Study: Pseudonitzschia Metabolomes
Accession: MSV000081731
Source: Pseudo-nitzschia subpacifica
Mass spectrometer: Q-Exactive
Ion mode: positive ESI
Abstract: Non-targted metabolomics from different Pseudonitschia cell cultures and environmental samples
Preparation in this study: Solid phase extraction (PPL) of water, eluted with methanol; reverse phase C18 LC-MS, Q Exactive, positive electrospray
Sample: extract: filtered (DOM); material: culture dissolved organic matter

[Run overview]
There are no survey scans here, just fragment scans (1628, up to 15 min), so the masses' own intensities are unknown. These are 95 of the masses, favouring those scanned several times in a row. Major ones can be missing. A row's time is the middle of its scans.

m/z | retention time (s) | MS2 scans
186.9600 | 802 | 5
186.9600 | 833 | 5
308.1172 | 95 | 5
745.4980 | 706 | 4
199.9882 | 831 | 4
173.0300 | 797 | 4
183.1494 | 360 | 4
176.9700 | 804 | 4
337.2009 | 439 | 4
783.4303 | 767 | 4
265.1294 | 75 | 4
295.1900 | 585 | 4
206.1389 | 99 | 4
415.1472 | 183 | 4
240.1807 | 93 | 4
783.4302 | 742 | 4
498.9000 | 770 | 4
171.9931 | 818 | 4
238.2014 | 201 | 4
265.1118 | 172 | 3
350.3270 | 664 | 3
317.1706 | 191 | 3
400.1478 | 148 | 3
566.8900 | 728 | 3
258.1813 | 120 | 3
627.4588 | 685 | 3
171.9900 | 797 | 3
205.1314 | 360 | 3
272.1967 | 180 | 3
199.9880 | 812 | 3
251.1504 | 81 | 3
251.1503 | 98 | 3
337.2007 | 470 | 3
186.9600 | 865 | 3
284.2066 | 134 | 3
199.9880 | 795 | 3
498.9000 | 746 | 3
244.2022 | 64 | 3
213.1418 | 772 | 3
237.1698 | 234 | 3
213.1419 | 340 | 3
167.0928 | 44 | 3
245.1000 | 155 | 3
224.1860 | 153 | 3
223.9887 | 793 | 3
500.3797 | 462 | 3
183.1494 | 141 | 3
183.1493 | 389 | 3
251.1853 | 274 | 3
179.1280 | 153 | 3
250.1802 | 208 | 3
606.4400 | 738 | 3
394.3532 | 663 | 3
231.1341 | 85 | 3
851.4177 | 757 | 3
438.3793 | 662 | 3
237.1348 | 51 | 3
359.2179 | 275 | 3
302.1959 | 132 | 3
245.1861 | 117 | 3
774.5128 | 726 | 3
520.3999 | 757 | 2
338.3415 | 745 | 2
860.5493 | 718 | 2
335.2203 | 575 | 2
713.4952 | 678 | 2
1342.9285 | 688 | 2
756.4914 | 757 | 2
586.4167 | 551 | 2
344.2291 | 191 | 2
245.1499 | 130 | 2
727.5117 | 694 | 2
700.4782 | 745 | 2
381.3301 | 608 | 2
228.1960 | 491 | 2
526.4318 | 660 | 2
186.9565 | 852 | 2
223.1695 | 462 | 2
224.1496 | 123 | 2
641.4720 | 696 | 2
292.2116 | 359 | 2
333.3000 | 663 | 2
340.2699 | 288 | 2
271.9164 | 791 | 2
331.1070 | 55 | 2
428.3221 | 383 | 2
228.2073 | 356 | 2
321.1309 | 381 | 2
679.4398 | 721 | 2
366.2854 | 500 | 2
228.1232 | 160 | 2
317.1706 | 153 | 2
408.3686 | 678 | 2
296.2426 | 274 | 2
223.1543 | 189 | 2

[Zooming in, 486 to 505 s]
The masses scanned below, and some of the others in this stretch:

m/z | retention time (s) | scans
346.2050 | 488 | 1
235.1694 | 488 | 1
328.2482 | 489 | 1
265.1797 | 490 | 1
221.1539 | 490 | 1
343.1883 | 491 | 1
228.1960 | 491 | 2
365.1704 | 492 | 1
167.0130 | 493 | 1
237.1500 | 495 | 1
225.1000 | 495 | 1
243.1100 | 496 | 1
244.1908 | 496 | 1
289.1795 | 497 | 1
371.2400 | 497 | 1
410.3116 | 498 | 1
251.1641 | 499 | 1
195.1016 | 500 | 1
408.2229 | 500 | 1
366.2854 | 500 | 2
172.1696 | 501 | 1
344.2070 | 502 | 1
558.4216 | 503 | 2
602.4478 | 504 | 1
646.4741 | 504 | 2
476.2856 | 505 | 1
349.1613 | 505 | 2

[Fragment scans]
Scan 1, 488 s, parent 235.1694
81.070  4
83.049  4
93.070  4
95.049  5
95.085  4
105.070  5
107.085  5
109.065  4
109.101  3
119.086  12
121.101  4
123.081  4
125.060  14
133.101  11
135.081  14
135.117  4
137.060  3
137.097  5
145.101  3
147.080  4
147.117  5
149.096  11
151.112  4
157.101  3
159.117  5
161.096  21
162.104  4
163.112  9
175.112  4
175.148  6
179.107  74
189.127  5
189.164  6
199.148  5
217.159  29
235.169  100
Likely formula C15H22O2 ([M+H]+, ion C15H23O2+).

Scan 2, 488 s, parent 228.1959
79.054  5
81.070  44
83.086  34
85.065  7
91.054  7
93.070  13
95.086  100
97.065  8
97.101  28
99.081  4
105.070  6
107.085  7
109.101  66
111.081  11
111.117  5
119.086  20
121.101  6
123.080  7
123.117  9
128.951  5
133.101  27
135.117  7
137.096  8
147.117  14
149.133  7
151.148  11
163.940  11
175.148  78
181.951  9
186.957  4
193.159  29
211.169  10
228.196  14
Assigned product ions: 193.159 C13H21O+, 175.148 C13H19+, 109.101 C8H13+, 95.086 C7H11+, 83.086 C6H11+, 81.070 C6H9+. The ion is C13H26NO2+. Likely class: Fatty Acyls.

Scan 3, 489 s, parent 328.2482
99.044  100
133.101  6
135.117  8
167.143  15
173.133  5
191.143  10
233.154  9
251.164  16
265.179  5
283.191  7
Ranked ion formulas (unconfirmed): C18H34NO4+ 0.90. If C18H34NO4+: assigned product ions: 251.164 C15H23O3+, 99.044 C5H7O2+. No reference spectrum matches.

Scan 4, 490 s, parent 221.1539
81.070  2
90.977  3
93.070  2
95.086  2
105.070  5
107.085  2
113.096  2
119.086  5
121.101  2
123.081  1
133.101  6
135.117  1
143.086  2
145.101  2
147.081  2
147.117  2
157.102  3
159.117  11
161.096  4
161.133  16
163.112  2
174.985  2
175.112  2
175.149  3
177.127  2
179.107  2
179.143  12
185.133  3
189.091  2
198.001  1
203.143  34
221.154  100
The ion is C14H21O2+.

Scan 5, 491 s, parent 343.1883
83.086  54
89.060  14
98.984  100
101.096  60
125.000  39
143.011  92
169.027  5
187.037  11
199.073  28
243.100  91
Tentatively bis(2-butoxyethyl) 2-hydroxyethyl phosphate, CCCCOCCOP(=O)(OCCO)OCCOCCCC (C14H31O7P, [M+H]+). Likely class: Organic phosphoric acids and derivatives.
Ranked candidates for C14H31O7P [M+H]+: 63% bis(2-butoxyethyl) 2-hydroxyethyl phosphate, CCCCOCCOP(=O)(OCCO)OCCOCCCC; 5% CCCCOCCOCCOP(=O)(O)OCCOCCCC (in silico); 32% something else

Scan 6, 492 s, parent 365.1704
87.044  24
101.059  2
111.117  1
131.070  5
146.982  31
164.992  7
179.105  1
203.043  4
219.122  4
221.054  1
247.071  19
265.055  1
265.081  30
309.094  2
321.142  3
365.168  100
Elutes with scan 5, and together they fit one molecule, C14H31O7P, as [M+H]+ there and [M+Na]+ here. From this scan alone: Small ions: 101.059 C5H9O2+, 87.044 C4H7O2+. Ranked ion formulas (unconfirmed): C14H31NaO7P+ 0.25. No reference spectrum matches.

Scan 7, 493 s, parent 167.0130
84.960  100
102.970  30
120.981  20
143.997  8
Likely inorganic or metal-containing ion.

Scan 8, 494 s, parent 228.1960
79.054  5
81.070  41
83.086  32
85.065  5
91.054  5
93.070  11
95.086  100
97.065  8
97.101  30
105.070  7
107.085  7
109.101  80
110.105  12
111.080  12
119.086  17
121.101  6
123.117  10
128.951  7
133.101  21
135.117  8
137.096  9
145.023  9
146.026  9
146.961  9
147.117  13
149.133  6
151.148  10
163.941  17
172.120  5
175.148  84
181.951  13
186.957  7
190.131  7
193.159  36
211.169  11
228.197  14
Assigned product ions: 175.148 C13H19+, 109.101 C8H13+, 95.086 C7H11+, 81.070 C6H9+. The ion is C13H26NO2+. Likely class: Fatty Acyls.

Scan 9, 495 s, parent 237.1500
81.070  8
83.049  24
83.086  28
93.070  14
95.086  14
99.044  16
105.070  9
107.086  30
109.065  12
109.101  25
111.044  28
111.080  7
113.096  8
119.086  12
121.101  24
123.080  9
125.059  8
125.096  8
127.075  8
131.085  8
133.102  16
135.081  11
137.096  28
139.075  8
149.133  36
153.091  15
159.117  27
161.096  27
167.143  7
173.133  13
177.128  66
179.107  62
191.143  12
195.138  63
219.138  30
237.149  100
Mass differences fit H2O to 219.138, CH2O2 to 191.143. Small ions: 149.133 C11H17+, 137.096 C9H13O+, 111.044 C6H7O2+, 107.086 C8H11+, 83.086 C6H11+. No confident formula. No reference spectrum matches.

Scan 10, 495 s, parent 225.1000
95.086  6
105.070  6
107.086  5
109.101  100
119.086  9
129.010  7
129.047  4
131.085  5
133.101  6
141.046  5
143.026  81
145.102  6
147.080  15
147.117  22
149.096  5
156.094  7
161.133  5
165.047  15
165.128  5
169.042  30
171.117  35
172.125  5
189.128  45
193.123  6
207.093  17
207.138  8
Small ions: 145.102 C11H13+, 119.086 C9H11+, 109.101 C8H13+, 105.070 C8H9+, 95.086 C7H11+. No confident formula. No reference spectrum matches.

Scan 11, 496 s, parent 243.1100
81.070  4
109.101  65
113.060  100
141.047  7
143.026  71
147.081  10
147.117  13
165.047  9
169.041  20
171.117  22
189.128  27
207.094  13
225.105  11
Small ions: 171.117 C13H15+, 147.117 C11H15+, 113.060 C6H9O2+, 109.101 C8H13+. No confident formula. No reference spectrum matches.

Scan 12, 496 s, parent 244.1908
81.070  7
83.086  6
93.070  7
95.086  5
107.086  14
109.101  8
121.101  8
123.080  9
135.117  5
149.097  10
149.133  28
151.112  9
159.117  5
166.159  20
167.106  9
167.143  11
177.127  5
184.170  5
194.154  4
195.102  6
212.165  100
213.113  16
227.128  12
The ion is C13H26NO3+.

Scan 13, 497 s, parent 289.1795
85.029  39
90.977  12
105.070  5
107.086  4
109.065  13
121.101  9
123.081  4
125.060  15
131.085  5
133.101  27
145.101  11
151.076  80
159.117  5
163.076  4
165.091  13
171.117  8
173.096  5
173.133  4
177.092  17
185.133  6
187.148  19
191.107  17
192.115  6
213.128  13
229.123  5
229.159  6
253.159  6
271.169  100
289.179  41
The ion is C18H25O3+.

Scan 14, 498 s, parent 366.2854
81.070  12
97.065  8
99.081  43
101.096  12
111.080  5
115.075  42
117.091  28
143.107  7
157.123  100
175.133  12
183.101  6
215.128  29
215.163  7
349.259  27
Likely formula C18H36O6 ([M+NH4]+, ion C18H40NO6+).
Ranked candidates for C18H36O6 [M+NH4]+: 29% 1,5,9,13,17,21-hexaoxacyclotetracosane, C1COCCCOCCCOCCCOCCCOCCCOC1; 9% CC1COC(C)COC(C)COC(C)COC(C)COC(C)CO1; 62% something else

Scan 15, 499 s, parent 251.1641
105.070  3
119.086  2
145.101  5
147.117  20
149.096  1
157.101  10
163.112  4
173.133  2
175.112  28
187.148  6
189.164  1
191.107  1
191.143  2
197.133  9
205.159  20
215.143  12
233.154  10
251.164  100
Fragment formulas: 215.143 C15H19O+, 205.159 C14H21O+, 175.112 C12H15O+, 147.117 C11H15+. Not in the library, but it fragments like parthenolide (C=C1C(=O)OC2C1CCC(C)=CCCC1(C)OC21) offset by +2.0157 = +H2. Likely C15H22O3, observed as [M+H]+. The scaffold is a hypothesis.

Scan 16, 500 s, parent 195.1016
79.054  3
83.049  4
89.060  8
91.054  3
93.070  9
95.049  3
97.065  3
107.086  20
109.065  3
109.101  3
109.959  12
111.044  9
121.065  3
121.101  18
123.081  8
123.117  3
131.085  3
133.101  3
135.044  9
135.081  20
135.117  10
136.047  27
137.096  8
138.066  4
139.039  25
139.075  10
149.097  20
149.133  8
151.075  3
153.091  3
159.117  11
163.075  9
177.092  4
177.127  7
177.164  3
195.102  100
Mass differences fit CH2O2 to 149.097, C4H8 to 139.039, C2H4O2 to 135.081, C2H2O3 to 121.101. Fragments: 149.097 C10H13O+, 139.039 C7H7O3+, 135.081 C9H11O+. Likely formula C11H14O3 ([M+H]+, ion C11H15O3+).

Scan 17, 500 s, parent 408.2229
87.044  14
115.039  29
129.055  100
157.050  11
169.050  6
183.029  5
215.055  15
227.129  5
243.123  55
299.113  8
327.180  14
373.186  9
Assigned ions: 243.123 C12H19O5+, 215.055 C9H11O6+, 129.055 C6H9O3+, 115.039 C5H7O3+. Likely formula C18H30O9 ([M+NH4]+, ion C18H34NO9+).

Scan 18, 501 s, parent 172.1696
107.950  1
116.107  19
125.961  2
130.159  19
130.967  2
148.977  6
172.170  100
Mass differences fit C2H2O to 130.159, C4H8 to 116.107. Fragments: 130.159 C8H20N+, 116.107 C6H14NO+. Tentatively N,N-Dibutylacetamide, CCCCN(CCCC)C(C)=O (C10H21NO, [M+H]+). Likely class: Carboxylic acids and derivatives.
Ranked candidates for C10H21NO [M+H]+: 65% N,N-Dibutylacetamide, CCCCN(CCCC)C(C)=O; 35% something else

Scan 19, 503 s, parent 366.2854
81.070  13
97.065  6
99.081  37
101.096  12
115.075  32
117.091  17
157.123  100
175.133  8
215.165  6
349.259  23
Likely formula C18H36O6 ([M+NH4]+, ion C18H40NO6+).
Ranked candidates for C18H36O6 [M+NH4]+: 17% C=CCOCC(C)OCC(C)OCC(C)OCC(C)OCC(C)O; 11% CC1COC(C)COC(C)COC(C)COC(C)COC(C)CO1; 7% 1,5,9,13,17,21-hexaoxacyclotetracosane, C1COCCCOCCCOCCCOCCCOCCCOC1; 4% C=CCOC(C)COC(C)COC(C)COC(C)COC(C)CO; 61% something else

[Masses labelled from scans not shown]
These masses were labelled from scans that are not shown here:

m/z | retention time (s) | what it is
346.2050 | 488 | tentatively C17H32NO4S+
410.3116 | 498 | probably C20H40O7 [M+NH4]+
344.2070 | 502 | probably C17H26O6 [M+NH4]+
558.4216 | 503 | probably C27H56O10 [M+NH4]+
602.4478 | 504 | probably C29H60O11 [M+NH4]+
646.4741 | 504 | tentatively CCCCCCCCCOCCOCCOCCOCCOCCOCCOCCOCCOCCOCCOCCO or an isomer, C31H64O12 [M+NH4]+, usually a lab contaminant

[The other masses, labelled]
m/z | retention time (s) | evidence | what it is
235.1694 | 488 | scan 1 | probably C15H22O2 [M+H]+
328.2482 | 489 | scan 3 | unassigned
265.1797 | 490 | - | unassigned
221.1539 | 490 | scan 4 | C14H21O2+
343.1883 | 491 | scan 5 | tentatively bis(2-butoxyethyl) 2-hydroxyethyl phosphate, C14H31O7P [M+H]+, usually a lab contaminant
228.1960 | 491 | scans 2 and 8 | C13H26NO2+
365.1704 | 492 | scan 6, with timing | probably [M+Na]+ of the molecule that gives 343.1883 (tentatively bis(2-butoxyethyl) 2-hydroxyethyl phosphate), usually a lab contaminant
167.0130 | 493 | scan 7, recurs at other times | probably an inorganic or metal-containing ion (perhaps background, or a peak's tail)
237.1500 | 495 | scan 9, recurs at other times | unassigned (perhaps background, or a peak's tail)
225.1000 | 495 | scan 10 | unassigned
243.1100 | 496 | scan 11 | unassigned
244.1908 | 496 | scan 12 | C13H26NO3+
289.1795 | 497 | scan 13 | C18H25O3+
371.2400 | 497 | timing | probably [M+Na]+ of the molecule that gives 366.2854 (C18H36O6)
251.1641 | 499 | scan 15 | probably C15H22O3 [M+H]+
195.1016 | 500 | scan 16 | probably C11H14O3 [M+H]+
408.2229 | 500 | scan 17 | probably C18H30O9 [M+NH4]+
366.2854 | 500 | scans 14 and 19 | probably C18H36O6 [M+NH4]+
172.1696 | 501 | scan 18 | tentatively N,N-Dibutylacetamide, C10H21NO [M+H]+, usually a lab contaminant
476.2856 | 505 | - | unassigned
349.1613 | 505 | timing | probably [M+Na]+ of the molecule that gives 344.2070 (C17H26O6)

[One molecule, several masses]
- At 491 s, 2 masses probably come from one molecule, tentatively bis(2-butoxyethyl) 2-hydroxyethyl phosphate (C14H31O7P), usually a lab contaminant: 343.1883 [M+H]+ and 365.1704 [M+Na]+.
- At 500 s, 2 masses probably come from one molecule, C18H36O6: 366.2854 [M+NH4]+ and 371.2400 [M+Na]+.
- At 502 s, 2 masses probably come from one molecule, C17H26O6: 344.2070 [M+NH4]+ and 349.1613 [M+Na]+.